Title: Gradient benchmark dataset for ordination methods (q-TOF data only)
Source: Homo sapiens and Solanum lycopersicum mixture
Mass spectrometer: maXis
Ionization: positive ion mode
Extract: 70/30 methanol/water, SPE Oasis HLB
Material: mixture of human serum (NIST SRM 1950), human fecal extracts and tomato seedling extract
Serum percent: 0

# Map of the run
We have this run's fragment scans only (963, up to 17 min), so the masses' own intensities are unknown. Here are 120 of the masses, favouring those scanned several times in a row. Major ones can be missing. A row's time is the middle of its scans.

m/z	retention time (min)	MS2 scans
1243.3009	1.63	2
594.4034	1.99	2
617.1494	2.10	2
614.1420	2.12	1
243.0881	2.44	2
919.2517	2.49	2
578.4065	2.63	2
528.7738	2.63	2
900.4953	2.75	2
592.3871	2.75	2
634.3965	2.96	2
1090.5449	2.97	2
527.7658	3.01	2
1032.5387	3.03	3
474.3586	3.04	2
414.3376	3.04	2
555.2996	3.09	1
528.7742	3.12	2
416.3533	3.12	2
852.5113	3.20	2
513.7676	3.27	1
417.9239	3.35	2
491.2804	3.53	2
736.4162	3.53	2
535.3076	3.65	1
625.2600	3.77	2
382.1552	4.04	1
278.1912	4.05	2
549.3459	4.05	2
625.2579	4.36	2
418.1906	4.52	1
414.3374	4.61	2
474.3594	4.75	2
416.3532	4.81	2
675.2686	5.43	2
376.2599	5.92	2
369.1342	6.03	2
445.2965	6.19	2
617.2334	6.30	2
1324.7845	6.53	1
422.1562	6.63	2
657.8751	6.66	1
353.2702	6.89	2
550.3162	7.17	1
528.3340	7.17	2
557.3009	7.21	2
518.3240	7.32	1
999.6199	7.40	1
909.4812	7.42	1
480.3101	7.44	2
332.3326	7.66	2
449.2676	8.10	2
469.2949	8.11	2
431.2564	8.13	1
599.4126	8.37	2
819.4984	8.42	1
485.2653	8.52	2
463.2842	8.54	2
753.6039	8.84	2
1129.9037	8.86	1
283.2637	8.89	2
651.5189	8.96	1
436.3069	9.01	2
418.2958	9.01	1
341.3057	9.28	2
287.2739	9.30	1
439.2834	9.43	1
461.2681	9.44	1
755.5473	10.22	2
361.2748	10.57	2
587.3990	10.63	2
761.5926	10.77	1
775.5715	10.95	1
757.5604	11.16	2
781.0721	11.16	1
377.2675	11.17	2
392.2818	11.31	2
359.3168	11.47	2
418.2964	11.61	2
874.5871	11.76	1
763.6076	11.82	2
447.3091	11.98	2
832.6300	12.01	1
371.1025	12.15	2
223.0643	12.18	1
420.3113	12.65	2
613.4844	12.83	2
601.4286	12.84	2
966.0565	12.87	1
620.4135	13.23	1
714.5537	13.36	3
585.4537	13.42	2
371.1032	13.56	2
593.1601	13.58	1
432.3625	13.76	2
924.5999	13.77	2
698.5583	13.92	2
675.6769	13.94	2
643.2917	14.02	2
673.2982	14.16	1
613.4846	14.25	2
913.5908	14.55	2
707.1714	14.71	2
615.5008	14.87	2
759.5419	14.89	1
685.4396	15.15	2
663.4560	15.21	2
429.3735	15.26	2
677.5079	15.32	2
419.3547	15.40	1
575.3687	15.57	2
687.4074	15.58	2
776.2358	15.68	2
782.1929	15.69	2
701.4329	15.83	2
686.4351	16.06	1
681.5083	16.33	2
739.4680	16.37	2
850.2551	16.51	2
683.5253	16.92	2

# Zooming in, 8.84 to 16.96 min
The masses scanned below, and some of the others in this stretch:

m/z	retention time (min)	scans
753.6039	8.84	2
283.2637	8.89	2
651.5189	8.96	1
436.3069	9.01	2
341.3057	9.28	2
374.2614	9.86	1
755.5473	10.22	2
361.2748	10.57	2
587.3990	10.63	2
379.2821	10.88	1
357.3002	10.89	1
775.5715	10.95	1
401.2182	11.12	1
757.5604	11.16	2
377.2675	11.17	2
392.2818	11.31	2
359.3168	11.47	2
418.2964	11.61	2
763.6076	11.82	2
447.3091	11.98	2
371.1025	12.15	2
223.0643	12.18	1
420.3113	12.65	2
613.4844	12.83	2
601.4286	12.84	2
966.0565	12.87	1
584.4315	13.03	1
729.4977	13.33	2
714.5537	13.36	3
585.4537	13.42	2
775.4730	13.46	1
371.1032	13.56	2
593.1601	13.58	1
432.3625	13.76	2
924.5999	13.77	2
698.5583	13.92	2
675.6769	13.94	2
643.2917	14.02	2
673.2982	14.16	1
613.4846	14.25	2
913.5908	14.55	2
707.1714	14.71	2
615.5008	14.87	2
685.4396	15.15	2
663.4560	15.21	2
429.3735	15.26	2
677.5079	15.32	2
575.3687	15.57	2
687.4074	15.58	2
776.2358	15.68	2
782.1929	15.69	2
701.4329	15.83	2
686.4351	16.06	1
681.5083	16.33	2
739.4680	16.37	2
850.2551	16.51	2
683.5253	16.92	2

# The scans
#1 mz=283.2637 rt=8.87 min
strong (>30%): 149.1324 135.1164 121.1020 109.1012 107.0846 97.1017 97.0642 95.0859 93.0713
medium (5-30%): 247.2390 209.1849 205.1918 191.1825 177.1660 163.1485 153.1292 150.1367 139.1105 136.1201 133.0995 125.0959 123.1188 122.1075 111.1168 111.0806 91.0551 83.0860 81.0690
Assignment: C18H35O2+; most likely C18H34O2 as [M+H]+. No structure assigned. Class: Fatty Acyls.
Fragment ions: 81.0690 = C6H9+ | 83.0860 = C6H11+ | 91.0551 = C7H7+ | 95.0859 = C7H11+ | 97.0642 = C6H9O+ | 97.1017 = C7H13+ | 107.0846 = C8H11+ | 109.1012 = C8H13+ | 111.0806 = C7H11O+ | 111.1168 = C8H15+ | 121.1020 = C9H13+ | 125.0959 = C8H13O+ | 135.1164 = C10H15+ | 149.1324 = C11H17+

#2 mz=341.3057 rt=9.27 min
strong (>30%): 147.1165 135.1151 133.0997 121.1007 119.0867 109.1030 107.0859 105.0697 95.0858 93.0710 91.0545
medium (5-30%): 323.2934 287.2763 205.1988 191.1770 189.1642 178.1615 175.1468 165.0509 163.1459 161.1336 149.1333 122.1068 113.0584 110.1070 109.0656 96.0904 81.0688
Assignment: Composition C21H41O3+; not identified further. This scan alone may not settle the call.

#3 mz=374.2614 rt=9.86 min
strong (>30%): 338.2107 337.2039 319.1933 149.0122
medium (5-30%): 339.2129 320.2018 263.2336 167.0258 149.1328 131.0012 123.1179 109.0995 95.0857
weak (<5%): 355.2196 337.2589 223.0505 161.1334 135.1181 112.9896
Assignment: Fragments with one fitting formula: 149.1328 C11H17+, 95.0857 C7H11+. No confident formula. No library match.

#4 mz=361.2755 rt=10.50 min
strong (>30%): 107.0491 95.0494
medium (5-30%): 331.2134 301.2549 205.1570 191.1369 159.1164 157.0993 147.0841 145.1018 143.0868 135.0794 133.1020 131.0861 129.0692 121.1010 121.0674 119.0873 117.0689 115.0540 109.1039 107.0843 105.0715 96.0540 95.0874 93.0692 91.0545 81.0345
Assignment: Ion formula probably C23H37O3+. This scan alone may not settle the call.
Fragment ions: 91.0545 = C7H7+ | 93.0692 = C7H9+ | 95.0494 = C6H7O+ | 107.0491 = C7H7O+ | 115.0540 = C9H7+ | 117.0689 = C9H9+ | 121.1010 = C9H13+ | 129.0692 = C10H9+ | 131.0861 = C10H11+ | 133.1020 = C10H13+ | 145.1018 = C11H13+ | 159.1164 = C12H15+

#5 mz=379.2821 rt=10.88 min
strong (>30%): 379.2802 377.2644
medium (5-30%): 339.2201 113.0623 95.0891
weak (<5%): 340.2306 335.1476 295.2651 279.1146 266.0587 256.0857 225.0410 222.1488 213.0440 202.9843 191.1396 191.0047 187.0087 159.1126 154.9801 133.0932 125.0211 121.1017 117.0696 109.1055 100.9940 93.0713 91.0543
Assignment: Composition C21H40NaO4+; not identified further. Another ion of the same compound would help confirm this.

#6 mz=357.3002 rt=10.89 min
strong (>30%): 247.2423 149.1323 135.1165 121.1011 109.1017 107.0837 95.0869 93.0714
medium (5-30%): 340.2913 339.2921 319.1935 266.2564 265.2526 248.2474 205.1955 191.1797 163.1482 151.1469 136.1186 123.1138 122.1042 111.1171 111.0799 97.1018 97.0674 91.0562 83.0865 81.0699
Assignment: Tentative: MG 18:1 (C21H40O4, [M+H]+). The chain is known only by its carbons and double bonds.
Fragment ions: 81.0699 = C6H9+ | 83.0865 = C6H11+ | 97.1018 = C7H13+ | 109.1017 = C8H13+ | 111.0799 = C7H11O+ | 111.1171 = C8H15+ | 121.1011 = C9H13+ | 135.1165 = C10H15+ | 149.1323 = C11H17+ | 163.1482 = C12H19+ | 191.1797 = C14H23+ | 247.2423 = C18H31+ | 265.2526 = C18H33O+ (C3H8O3 lost)

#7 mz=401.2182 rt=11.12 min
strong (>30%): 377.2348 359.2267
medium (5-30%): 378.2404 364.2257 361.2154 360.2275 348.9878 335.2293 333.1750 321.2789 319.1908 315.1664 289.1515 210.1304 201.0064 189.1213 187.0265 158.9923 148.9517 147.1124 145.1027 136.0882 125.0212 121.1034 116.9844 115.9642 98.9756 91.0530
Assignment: Fragments with one fitting formula: 147.1124 C6H15N2O2+. No confident formula. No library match.

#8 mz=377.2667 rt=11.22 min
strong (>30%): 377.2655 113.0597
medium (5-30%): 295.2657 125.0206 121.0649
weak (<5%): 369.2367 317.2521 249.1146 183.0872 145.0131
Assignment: C21H38NaO4+; most likely C21H38O4 as [M+Na]+. No structure assigned. This scan alone may not settle the call.
Fragment ions: 113.0597 = C6H9O2+ | 121.0649 = C8H9O+ | 125.0206 = C4H6NaO3+ | 377.2655 = C21H38NaO4+ (precursor)

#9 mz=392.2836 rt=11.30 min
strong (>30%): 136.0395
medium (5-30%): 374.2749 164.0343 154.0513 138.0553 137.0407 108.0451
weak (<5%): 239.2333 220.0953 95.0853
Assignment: Tentative formulas, best first: C20H42NO4S+, score 0.72. The first would be C20H41NO4S as [M+H]+. If C20H42NO4S+: assigned product ions: 138.0553 C7H8NO2+, 108.0451 C6H6NO+, 95.0853 C7H11+. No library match.

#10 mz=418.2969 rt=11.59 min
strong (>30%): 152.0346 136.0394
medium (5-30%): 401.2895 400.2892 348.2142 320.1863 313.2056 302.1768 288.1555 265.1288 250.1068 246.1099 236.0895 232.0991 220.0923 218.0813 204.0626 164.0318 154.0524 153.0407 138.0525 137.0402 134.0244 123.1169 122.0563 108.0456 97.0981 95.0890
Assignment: Ion formula probably C25H40NO4+. This scan alone may not settle the call.
Fragment ions: 123.1169 = C9H15+ | 134.0244 = C7H4NO2+ | 136.0394 = C7H6NO2+ | 152.0346 = C7H6NO3+ | 218.0813 = C12H12NO3+ | 250.1068 = C13H16NO4+ | 320.1863 = C18H26NO4+ (C7H14 lost)

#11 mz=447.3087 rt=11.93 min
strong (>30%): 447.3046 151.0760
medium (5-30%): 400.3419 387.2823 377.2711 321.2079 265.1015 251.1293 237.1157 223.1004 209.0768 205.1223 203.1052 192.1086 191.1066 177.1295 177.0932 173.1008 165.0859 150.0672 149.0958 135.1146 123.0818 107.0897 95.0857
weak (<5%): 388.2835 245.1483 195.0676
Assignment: Fragments with one fitting formula: 151.0760 C9H11O2+, 95.0857 C7H11+. No confident formula. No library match.

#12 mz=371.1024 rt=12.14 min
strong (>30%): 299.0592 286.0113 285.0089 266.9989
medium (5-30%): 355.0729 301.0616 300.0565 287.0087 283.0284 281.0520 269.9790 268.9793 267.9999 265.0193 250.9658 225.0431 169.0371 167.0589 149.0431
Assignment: Reads as siloxane background ion.

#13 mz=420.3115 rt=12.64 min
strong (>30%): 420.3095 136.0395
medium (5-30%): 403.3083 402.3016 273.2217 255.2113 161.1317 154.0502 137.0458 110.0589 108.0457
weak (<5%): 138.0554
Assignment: [M+H]+ of C25H41NO4; probably 2-hydroxy-5-(octadecanoylamino)benzoic acid, CCCCCCCCCCCCCCCCCC(=O)Nc1ccc(O)c(C(=O)O)c1 or a near isomer.
Fragment ions: 136.0395 = C7H6NO2+ | 138.0554 = C7H8NO2+ | 154.0502 = C7H8NO3+ | 161.1317 = C12H17+ | 255.2113 = C19H27+ | 273.2217 = C19H29O+ | 402.3016 = C25H40NO3+ (H2O lost) | 420.3095 = C25H42NO4+ (precursor)

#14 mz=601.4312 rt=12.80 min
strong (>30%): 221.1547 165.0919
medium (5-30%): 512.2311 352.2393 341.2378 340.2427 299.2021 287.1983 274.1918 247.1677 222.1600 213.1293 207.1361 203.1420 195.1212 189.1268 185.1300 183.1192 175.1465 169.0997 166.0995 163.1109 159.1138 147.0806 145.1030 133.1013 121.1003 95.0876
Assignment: Fragments with one fitting formula: 133.1013 C10H13+, 121.1003 C9H13+. No confident formula. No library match.

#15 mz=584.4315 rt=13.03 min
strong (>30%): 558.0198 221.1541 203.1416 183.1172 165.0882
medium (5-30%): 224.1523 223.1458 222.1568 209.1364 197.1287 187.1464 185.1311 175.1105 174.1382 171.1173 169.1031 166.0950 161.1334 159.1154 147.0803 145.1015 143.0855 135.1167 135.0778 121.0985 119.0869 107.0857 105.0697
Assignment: Ion formula probably C36H58NO5+.

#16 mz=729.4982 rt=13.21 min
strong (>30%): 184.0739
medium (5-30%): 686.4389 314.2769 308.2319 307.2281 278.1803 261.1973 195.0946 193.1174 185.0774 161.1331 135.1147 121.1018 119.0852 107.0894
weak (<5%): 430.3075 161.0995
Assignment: Fragments with one fitting formula: 161.1331 C12H17+, 121.1018 C9H13+, 119.0852 C9H11+. No confident formula. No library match.

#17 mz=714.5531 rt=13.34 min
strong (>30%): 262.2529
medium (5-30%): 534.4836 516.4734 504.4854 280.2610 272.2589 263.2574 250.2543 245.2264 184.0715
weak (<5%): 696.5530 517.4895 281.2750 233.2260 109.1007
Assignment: A weak lead: HexCer 34:2;O3, C40H75NO9, [M+H]+. This scan alone may not settle the call.
Fragment ions: 109.1007 = C8H13+ | 233.2260 = C17H29+ | 245.2264 = C18H29+ | 262.2529 = C18H32N+ | 272.2589 = C16H34NO2+

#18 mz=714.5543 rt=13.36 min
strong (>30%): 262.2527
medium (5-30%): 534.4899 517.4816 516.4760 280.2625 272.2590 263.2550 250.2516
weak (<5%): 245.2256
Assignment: C40H76NO9+; most likely C40H75NO9 as [M+H]+. No structure assigned.
Fragment ions: 245.2256 = C18H29+ | 250.2516 = C17H32N+ | 262.2527 = C18H32N+ | 272.2590 = C16H34NO2+ | 280.2625 = C18H34NO+ | 516.4760 = C34H62NO2+ | 534.4899 = C34H64NO3+

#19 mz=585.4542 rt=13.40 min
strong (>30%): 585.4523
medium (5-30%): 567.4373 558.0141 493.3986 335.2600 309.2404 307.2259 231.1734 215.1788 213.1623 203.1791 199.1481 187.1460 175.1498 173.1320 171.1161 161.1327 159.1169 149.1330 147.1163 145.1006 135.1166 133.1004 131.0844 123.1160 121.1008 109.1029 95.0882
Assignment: Composition C37H61O5+; not identified further. Class: Glycerolipids.
Fragment ions: 121.1008 = C9H13+ | 123.1160 = C9H15+ | 133.1004 = C10H13+ | 135.1166 = C10H15+ | 145.1006 = C11H13+ | 147.1163 = C11H15+ | 149.1330 = C11H17+ | 159.1169 = C12H15+ | 161.1327 = C12H17+ | 171.1161 = C13H15+ | 173.1320 = C13H17+ | 199.1481 = C15H19+ | 203.1791 = C15H23+ | 215.1788 = C16H23+ | 231.1734 = C16H23O+ | 307.2259 = C19H31O3+ | 585.4523 = C37H61O5+ (precursor)

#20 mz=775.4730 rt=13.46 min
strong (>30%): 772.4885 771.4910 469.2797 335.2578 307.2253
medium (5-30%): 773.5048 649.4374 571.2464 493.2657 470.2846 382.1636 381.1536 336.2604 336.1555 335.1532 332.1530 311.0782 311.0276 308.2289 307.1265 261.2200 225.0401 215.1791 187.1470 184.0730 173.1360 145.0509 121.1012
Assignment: Fragments with one fitting formula: 121.1012 C9H13+. No confident formula. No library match.

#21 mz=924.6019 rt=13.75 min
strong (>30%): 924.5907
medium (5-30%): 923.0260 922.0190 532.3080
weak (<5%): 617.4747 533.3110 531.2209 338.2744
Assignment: Ion formula probably C50H87NO12P+. This scan alone may not settle the call.

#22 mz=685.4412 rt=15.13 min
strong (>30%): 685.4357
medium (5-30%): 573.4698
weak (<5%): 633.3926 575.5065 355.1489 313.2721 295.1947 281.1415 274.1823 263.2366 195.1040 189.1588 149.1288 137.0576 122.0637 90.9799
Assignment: Ion formula probably C42H63NaO4P+. Another ion of the same compound would help confirm this.

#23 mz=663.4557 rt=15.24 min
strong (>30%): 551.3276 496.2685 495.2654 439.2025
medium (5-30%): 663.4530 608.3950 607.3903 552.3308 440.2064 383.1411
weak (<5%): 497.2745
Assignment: [M+H]+ of Tris(2,4-di-tert-butylphenyl)phosphate (C42H63O4P); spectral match. CC(C)(C)c1ccc(OP(=O)(Oc2ccc(C(C)(C)C)cc2C(C)(C)C)Oc2ccc(C(C)(C)C)cc2C(C)(C)C)c(C(C)(C)C)c1. Compound class: Organic acids and derivatives > Organic phosphoric acids and derivatives.
Fragment ions: 383.1411 = C22H24O4P+ | 439.2025 = C26H32O4P+ | 495.2654 = C30H40O4P+ | 551.3276 = C34H48O4P+ | 607.3903 = C38H56O4P+ (C4H8 lost) | 663.4530 = C42H64O4P+ (precursor)

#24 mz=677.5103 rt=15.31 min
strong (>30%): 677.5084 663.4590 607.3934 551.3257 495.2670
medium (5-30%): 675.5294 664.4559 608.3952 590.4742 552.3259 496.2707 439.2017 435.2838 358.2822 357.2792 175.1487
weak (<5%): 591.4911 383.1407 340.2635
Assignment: Composition C37H70N2NaO7+; not identified further. Another ion of the same compound would help confirm this. Some main peaks are unassigned, so the spectrum may be mixed.

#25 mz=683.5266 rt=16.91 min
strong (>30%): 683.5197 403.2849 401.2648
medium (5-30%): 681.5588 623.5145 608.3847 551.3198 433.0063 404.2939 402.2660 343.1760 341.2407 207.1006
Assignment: C41H72NaO6+; most likely C41H72O6 as [M+Na]+. No structure assigned. This scan alone may not settle the call.
Fragment ions: 207.1006 = C12H15O3+ | 401.2648 = C23H38NaO4+ | 403.2849 = C25H39O4+ | 404.2939 = C25H40O4+• | 683.5197 = C41H72NaO6+ (precursor)

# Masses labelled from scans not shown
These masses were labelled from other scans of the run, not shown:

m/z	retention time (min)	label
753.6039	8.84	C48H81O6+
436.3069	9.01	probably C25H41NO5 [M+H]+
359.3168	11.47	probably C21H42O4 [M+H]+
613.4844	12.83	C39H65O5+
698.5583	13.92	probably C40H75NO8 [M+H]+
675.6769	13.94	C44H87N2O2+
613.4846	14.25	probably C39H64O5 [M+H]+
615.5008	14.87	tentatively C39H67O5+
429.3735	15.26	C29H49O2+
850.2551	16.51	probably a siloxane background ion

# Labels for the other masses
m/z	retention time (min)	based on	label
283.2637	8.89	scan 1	probably C18H34O2 [M+H]+
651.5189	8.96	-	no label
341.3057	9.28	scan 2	probably C21H41O3+
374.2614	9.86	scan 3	no label
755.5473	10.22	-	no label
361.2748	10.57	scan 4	tentatively C23H37O3+
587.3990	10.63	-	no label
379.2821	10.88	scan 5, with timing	probably [M+Na]+ of the molecule that gives 357.3002 (tentatively MG 18:1 or an isomer)
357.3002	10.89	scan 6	tentatively MG 18:1 or an isomer, C21H40O4 [M+H]+
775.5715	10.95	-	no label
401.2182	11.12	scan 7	no label
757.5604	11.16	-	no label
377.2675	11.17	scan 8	probably C21H38O4 [M+Na]+
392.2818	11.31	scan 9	no label
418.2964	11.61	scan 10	tentatively C25H40NO4+
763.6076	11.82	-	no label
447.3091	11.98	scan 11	no label
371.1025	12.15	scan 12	probably a siloxane background ion
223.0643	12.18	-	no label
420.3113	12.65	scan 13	likely 2-hydroxy-5-(octadecanoylamino)benzoic acid or an isomer, C25H41NO4 [M+H]+
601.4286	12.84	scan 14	no label
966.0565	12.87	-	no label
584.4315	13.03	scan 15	tentatively C36H58NO5+
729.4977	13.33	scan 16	no label
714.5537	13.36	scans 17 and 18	tentatively HexCer 34:2;O3, C40H75NO9 [M+H]+
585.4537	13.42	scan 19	C37H61O5+
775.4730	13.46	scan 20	no label
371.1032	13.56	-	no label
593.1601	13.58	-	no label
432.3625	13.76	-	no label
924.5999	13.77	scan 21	tentatively C50H87NO12P+
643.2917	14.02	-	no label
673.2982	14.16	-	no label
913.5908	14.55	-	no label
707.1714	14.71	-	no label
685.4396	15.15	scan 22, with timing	probably [M+Na]+ of the molecule that gives 663.4560 (putatively Tris(2,4-di-tert-butylphenyl)phosphate), usually a lab contaminant
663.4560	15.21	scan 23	putatively Tris(2,4-di-tert-butylphenyl)phosphate, C42H63O4P [M+H]+, usually a lab contaminant
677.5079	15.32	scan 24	probably C37H70N2NaO7+ (the spectrum may be mixed)
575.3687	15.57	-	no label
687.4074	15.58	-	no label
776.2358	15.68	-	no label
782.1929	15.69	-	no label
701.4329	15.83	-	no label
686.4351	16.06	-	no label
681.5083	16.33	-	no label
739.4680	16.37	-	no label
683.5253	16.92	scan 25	probably C41H72O6 [M+Na]+

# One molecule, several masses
- At 10.89 min, 2 masses probably come from one molecule, tentatively MG 18:1 or an isomer (C21H40O4): 357.3002 [M+H]+ and 379.2821 [M+Na]+.
- At 15.21 min, 2 masses probably come from one molecule, putatively Tris(2,4-di-tert-butylphenyl)phosphate (C42H63O4P), usually a lab contaminant: 663.4560 [M+H]+ and 685.4396 [M+Na]+.